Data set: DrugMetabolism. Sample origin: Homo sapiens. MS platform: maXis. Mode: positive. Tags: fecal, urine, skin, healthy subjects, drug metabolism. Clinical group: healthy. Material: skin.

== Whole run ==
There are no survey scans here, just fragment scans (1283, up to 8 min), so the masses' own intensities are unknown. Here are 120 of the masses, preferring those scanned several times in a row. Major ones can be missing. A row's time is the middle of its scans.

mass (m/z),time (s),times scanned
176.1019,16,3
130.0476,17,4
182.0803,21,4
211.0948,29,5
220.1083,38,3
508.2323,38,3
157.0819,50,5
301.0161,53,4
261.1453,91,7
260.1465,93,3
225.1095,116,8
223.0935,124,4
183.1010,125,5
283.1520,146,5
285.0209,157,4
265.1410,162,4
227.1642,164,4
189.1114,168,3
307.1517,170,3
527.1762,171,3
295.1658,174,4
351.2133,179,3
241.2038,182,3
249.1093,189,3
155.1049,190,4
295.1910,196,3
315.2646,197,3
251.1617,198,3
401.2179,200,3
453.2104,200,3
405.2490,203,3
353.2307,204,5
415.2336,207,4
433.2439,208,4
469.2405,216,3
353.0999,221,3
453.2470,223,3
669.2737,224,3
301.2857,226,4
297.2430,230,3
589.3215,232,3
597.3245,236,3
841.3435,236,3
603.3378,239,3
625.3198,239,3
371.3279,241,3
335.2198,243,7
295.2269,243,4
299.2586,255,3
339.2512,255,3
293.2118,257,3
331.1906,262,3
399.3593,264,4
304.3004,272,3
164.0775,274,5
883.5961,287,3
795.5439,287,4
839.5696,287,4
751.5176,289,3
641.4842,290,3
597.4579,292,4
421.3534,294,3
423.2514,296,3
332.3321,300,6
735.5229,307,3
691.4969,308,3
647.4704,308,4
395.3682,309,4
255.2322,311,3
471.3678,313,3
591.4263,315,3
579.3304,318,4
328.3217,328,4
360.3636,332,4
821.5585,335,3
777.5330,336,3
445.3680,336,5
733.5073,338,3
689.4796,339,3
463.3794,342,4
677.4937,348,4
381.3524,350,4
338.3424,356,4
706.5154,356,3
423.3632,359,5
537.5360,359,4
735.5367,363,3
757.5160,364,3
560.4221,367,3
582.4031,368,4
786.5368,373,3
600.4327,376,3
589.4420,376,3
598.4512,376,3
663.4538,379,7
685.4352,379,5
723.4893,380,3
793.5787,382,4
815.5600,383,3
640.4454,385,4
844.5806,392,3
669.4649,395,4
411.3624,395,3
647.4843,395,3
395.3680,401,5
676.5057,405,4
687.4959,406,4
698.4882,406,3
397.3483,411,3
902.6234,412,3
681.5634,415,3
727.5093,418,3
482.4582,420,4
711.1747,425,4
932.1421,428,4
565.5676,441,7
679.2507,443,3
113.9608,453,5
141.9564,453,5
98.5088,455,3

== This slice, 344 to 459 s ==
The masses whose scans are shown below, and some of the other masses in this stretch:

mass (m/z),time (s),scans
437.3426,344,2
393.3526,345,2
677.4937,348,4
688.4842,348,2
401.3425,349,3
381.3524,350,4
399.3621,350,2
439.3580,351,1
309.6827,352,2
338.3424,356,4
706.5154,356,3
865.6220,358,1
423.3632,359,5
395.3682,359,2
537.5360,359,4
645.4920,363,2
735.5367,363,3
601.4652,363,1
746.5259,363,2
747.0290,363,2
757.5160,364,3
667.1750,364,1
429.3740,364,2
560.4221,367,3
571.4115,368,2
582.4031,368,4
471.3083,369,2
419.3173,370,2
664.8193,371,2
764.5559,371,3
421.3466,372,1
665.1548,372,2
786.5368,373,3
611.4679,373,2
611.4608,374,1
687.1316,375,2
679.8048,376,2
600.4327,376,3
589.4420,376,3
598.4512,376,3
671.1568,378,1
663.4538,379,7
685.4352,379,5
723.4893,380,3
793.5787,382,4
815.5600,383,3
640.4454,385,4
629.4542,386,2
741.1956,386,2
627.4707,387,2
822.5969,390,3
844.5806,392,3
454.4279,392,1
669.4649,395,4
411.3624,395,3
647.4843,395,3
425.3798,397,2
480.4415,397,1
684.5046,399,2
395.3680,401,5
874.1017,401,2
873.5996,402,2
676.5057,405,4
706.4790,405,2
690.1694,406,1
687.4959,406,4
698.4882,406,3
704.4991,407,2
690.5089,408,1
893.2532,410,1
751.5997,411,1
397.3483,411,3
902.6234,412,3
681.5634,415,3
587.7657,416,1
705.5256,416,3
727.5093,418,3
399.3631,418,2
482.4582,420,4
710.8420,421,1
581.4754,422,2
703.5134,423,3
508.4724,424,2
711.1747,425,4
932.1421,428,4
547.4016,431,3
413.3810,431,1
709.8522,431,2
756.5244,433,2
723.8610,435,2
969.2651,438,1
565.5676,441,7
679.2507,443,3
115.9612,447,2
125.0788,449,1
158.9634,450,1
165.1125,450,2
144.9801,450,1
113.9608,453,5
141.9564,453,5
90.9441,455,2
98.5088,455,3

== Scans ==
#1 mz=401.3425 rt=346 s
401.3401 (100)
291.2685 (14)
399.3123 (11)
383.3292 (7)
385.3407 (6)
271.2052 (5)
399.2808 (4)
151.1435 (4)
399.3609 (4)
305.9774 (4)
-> Tentative composition C27H45O2+.

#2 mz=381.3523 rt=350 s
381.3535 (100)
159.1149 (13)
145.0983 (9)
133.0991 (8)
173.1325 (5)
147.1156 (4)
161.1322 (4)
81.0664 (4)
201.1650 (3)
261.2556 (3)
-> Tentative composition C28H45+. This scan alone may not settle the call.
Peaks: 133.0991 C10H13+ | 147.1156 C11H15+ | 159.1149 C12H15+ | 161.1322 C12H17+ | 173.1325 C13H17+ | 201.1650 C15H21+ (C13H24 lost) | 261.2556 C19H33+ (C9H12 lost) | 381.3535 precursor

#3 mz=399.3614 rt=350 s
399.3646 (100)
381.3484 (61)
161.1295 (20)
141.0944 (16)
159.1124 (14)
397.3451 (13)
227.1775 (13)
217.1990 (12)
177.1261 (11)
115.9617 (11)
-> Tentative composition C28H47O+.

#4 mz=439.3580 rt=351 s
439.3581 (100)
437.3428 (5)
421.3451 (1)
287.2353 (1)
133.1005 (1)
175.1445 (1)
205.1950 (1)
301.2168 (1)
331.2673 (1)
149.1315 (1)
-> Tentative composition C30H47O2+.

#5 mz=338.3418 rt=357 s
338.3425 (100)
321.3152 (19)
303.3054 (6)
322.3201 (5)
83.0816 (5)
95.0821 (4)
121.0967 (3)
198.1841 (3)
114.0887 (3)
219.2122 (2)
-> Probably FA 22:1 amide, C22H43NO, as [M+H]+.
Peaks: 198.1841 C12H24NO+ (C10H20 lost) | 303.3054 C22H39+ (H2O + NH3 lost) | 321.3152 C22H41O+ (NH3 lost) | 338.3425 precursor

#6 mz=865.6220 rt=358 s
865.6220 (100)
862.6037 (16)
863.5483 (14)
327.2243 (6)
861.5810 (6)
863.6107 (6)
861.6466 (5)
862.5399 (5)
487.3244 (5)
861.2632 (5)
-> Tentative composition C44H90NaO14+. This ion alone may not settle the call.

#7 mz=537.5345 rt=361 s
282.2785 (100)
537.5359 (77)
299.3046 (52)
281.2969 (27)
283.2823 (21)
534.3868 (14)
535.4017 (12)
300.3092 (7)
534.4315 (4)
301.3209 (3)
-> [M+H]+ of C34H68N2O2; a weak lead is N-[2-(hexadecanoylamino)ethyl]hexadecanamide, CCCCCCCCCCCCCCCC(=O)NCCNC(=O)CCCCCCCCCCCCCCC or something close to it. Likely class: Fatty Acyls. This scan alone may not settle the call.
Peaks: 282.2785 C18H36NO+ | 299.3046 C18H39N2O+ | 537.5359 precursor

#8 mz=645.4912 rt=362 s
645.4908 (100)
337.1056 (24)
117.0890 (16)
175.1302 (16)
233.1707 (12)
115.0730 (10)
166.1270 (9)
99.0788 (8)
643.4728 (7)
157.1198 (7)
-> Tentative composition C34H70NaO9+. This ion alone may not settle the call.

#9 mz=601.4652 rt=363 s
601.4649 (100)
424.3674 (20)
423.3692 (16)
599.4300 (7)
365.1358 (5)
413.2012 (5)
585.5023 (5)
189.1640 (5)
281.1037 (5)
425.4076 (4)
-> Tentative composition C32H66NaO8+. This ion alone may not settle the call.

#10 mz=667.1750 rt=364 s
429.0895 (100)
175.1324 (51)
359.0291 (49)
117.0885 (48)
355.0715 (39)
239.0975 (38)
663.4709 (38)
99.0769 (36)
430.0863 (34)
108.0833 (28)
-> Reads as siloxane background ion. This scan alone may not settle the call.

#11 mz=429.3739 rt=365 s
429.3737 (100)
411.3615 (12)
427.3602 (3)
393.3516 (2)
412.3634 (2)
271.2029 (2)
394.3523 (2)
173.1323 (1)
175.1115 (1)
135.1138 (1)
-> Tentative composition C29H49O2+.
Peaks: 173.1323 C13H17+ | 175.1115 C12H15O+ | 271.2029 C19H27O+ (C10H22O lost) | 393.3516 C29H45+ (2 H2O lost) | 411.3615 C29H47O+ (H2O lost) | 429.3737 precursor

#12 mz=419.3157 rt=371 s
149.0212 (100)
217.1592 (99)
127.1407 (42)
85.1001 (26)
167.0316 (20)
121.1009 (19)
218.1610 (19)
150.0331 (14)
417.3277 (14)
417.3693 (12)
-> Tentative composition C26H43O4+. Likely class: Benzene and substituted derivatives.
Peaks: 85.1001 C6H13+ | 121.1009 C9H13+ | 149.0212 C8H5O3+ | 167.0316 C8H7O4+ | 217.1592 C15H21O+

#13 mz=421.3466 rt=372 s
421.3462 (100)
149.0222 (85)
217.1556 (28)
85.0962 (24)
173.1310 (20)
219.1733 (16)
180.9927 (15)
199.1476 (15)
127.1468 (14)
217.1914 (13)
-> Tentative composition C30H45O+. This scan alone may not settle the call.

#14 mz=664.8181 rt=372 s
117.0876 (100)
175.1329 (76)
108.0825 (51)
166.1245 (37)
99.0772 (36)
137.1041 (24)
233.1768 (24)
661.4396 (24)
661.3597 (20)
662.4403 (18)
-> Formula: undetermined. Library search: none.

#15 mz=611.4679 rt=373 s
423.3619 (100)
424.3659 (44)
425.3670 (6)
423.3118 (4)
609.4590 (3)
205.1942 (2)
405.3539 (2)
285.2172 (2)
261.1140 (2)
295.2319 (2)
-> Ion C39H63O5+, likely [M+H]+ of C39H62O5; structure open. Likely class: Prenol lipids.
Peaks: 423.3118 C25H43O5+ (C14H20 lost) | 423.3619 C30H47O+ (C9H16O4 lost)

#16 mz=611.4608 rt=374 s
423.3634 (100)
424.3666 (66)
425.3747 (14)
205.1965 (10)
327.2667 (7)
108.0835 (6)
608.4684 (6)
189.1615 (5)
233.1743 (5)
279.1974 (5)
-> Ion C39H63O5+, likely [M+H]+ of C39H62O5; structure open. This scan alone may not settle the call.
Peaks: 189.1615 C14H21+ | 233.1743 C12H25O4+ | 327.2667 C23H35O+ | 423.3634 C30H47O+ (C9H16O4 lost) | 425.3747 C30H49O+ (C9H14O4 lost)

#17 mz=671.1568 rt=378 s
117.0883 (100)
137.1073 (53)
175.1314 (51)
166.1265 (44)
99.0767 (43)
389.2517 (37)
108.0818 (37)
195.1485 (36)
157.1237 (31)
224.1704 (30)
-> Small ions: 137.1073 C8H13N2+, 108.0818 C7H10N+. Formula: undetermined. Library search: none.

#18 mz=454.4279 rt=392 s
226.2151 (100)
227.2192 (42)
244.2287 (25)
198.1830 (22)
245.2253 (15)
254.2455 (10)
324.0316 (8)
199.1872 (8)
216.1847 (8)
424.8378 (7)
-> Ion C28H56NO3+, likely [M+H]+ of C28H55NO3; structure open. Likely class: Fatty Acyls. This scan alone may not settle the call.
Candidates for C28H55NO3 [M+H]+, with the chance of each: CCCCCCCCCCCCCC(=O)OCCNC(=O)CCCCCCCCCCC (in silico) (0.08) | CCCCCCCCCCCCCC(=O)NCCCCCCCCCCCCCC(=O)O (in silico) (0.04) | none of these (0.88)
Peaks: 198.1830 C12H24NO+ | 226.2151 C14H28NO+ | 244.2287 C14H30NO2+ | 245.2253 C18H29+ | 254.2455 C16H32NO+

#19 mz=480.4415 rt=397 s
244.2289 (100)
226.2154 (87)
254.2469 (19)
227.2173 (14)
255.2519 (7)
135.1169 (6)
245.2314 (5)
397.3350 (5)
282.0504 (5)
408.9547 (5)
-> Tentative composition C30H58NO3+. This scan alone may not settle the call.

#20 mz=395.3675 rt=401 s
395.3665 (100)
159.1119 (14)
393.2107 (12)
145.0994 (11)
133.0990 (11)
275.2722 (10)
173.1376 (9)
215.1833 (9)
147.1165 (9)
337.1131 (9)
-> Tentative composition C29H47+. This scan alone may not settle the call.

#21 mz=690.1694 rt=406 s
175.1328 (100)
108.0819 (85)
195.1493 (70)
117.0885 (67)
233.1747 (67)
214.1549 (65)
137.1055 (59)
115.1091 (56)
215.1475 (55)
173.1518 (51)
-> Small ions: 108.0819 C7H10N+. Formula: undetermined. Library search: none.

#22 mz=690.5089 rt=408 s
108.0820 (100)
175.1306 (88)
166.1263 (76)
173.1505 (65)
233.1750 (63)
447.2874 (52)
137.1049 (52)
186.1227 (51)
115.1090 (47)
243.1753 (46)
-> Small ions: 108.0820 C7H10N+. Formula: undetermined. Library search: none.

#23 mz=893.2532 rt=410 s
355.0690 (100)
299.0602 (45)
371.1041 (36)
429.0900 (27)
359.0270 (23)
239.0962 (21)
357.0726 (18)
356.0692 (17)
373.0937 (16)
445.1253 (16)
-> Reads as siloxane background ion.

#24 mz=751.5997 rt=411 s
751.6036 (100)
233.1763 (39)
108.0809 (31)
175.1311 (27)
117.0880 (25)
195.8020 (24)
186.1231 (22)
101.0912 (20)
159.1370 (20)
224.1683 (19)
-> Small ions: 108.0809 C7H10N+. Formula: undetermined. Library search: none.

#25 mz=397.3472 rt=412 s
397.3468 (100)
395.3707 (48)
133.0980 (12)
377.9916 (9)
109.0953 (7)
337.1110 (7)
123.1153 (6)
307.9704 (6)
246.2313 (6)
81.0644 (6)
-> The ion is C28H45O+. This scan alone may not settle the call.

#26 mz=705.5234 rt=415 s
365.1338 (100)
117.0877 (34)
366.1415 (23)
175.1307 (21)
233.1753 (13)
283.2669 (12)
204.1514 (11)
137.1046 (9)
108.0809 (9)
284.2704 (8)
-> Small ions: 108.0809 C7H10N+. Formula: undetermined. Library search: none.

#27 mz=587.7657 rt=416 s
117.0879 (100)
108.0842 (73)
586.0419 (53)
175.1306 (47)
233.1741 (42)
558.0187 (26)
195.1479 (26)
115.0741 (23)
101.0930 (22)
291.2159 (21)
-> Formula: undetermined. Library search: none.

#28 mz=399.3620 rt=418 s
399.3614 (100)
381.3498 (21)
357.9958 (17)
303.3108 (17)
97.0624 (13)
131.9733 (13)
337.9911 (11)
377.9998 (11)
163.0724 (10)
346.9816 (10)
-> Tentative composition C28H47O+.

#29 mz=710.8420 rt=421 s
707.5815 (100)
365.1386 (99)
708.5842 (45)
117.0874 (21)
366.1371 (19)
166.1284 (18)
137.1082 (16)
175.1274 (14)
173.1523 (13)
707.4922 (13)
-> Small ions: 137.1082 C8H13N2+. Formula: undetermined. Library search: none.

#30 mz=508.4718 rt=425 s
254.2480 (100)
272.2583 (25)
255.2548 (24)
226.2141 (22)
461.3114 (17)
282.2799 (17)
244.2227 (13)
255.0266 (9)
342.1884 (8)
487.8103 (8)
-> Probably Cer 32:1;O3, C32H63NO4, as [M+H-H2O]+.
Peaks: 226.2141 C14H28NO+ | 254.2480 C16H32NO+ | 272.2583 C16H34NO2+ | 282.2799 C18H36NO+

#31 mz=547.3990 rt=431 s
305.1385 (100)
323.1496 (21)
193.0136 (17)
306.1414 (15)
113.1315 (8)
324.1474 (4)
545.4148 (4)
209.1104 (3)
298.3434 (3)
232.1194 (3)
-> Ion C33H55O6+, likely [M+H]+ of C33H54O6; structure open. Likely class: Benzene and substituted derivatives.
Peaks: 113.1315 C8H17+ | 193.0136 C9H5O5+ | 305.1385 C17H21O5+ | 323.1496 C17H23O6+

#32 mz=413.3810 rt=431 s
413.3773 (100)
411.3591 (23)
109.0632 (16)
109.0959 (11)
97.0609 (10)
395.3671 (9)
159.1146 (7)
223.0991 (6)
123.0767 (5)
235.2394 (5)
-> Tentative composition C29H49O+. This scan alone may not settle the call.

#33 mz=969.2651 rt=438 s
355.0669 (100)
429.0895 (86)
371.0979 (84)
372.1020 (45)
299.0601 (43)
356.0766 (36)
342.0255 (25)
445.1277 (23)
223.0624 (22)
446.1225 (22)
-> Formula: undetermined. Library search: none.

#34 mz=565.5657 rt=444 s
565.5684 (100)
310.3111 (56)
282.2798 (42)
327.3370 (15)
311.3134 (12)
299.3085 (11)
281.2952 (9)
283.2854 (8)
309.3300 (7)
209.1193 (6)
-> Likely N-[2-(hexadecanoylamino)ethyl]octadecanamide, CCCCCCCCCCCCCCCCCC(=O)NCCNC(=O)CCCCCCCCCCCCCCC or a close isomer (C36H72N2O2, [M+H]+).
Peaks: 281.2952 C18H37N2+ | 282.2798 C18H36NO+ | 310.3111 C20H40NO+ | 327.3370 C20H43N2O+ | 565.5684 precursor

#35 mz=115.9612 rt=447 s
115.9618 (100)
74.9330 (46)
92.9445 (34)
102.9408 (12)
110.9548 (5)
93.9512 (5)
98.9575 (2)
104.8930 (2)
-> Reads as inorganic or metal-containing ion. This scan alone may not settle the call.

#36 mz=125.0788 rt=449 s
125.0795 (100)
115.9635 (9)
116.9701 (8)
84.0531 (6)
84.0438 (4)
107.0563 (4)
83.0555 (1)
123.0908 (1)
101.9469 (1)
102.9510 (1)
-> Reads as inorganic or metal-containing ion.

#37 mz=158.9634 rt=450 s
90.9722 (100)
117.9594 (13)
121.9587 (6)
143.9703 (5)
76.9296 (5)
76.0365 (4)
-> Reads as salt cluster ion. This scan alone may not settle the call.

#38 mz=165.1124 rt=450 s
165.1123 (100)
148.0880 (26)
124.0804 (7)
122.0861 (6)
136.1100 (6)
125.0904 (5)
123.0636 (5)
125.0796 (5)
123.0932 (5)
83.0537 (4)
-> The ion is C8H13N4+. This scan alone may not settle the call.

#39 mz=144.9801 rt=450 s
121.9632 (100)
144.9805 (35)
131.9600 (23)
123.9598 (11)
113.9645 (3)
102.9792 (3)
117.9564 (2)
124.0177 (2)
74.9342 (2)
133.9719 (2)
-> Reads as inorganic or metal-containing ion.

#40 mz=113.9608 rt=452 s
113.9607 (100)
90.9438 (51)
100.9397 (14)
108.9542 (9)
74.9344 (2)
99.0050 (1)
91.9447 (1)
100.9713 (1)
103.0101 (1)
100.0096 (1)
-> Reads as inorganic or metal-containing ion.

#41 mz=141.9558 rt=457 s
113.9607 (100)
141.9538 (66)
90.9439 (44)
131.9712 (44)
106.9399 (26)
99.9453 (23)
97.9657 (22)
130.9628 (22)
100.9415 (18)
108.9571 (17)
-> Reads as inorganic or metal-containing ion.

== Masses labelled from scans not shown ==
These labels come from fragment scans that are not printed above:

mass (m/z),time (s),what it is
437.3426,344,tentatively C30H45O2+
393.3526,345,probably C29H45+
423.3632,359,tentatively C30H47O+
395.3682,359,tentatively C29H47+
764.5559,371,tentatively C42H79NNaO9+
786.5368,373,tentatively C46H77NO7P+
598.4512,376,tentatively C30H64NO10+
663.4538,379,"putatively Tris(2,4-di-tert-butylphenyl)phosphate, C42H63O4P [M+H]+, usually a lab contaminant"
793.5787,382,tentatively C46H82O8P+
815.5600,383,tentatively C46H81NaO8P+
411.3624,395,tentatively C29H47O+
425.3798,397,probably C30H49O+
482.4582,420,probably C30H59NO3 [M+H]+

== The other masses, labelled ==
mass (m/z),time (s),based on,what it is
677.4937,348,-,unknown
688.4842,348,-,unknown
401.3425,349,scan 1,tentatively C27H45O2+
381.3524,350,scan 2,tentatively C28H45+
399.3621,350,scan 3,tentatively C28H47O+
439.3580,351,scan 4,tentatively C30H47O2+
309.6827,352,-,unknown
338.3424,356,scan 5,"likely FA 22:1 amide, C22H43NO [M+H]+, usually a lab contaminant"
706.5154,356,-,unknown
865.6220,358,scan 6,tentatively C44H90NaO14+
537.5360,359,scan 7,"tentatively N-[2-(hexadecanoylamino)ethyl]hexadecanamide or an isomer, C34H68N2O2 [M+H]+, usually a lab contaminant"
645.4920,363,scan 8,tentatively C34H70NaO9+
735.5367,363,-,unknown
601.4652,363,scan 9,tentatively C32H66NaO8+
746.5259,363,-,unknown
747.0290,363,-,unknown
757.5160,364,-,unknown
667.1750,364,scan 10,probably a siloxane background ion
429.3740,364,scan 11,tentatively C29H49O2+
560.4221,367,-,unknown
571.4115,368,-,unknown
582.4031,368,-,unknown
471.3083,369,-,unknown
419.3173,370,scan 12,tentatively C26H43O4+
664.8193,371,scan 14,unknown
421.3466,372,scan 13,tentatively C30H45O+
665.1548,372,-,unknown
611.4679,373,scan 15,probably C39H62O5 [M+H]+
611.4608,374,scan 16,probably C39H62O5 [M+H]+
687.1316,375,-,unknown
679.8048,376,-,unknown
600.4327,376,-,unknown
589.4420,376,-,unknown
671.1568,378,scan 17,unknown
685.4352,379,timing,"probably [M+Na]+ of the molecule that gives 663.4538 (putatively Tris(2,4-di-tert-butylphenyl)phosphate), usually a lab contaminant"
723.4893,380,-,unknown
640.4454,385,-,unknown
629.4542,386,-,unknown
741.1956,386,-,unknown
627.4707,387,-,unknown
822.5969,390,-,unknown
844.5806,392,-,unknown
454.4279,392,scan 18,probably C28H55NO3 [M+H]+
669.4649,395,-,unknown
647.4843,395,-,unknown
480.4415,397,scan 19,tentatively C30H58NO3+
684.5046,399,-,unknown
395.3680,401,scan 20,tentatively C29H47+
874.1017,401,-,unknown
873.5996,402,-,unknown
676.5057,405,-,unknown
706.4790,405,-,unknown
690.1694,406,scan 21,unknown
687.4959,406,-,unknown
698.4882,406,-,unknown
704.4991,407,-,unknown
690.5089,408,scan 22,unknown
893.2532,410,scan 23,probably a siloxane background ion
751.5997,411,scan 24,unknown
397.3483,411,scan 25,probably C28H45O+
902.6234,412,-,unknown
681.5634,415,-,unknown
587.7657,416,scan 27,unknown
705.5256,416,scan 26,unknown
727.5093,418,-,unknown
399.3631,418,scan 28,tentatively C28H47O+
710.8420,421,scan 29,unknown
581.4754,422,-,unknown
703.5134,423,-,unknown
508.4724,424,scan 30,"likely Cer 32:1;O3, C32H63NO4 [M+H-H2O]+"
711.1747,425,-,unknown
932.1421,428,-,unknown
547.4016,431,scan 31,probably C33H54O6 [M+H]+
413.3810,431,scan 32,tentatively C29H49O+
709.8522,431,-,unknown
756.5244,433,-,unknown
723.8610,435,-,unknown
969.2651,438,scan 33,unknown
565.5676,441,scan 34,"likely N-[2-(hexadecanoylamino)ethyl]octadecanamide or an isomer, C36H72N2O2 [M+H]+, usually a lab contaminant"
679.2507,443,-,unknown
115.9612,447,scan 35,probably an inorganic or metal-containing ion
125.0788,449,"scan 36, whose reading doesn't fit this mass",unknown
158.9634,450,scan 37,probably a salt cluster ion
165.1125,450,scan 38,probably C8H13N4+
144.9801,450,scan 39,probably an inorganic or metal-containing ion
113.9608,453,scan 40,probably an inorganic or metal-containing ion
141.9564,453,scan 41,probably an inorganic or metal-containing ion
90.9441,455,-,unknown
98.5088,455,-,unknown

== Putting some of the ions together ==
- At 379 s, 2 masses probably come from one molecule, putatively Tris(2,4-di-tert-butylphenyl)phosphate (C42H63O4P), usually a lab contaminant: 663.4538 [M+H]+ and 685.4352 [M+Na]+.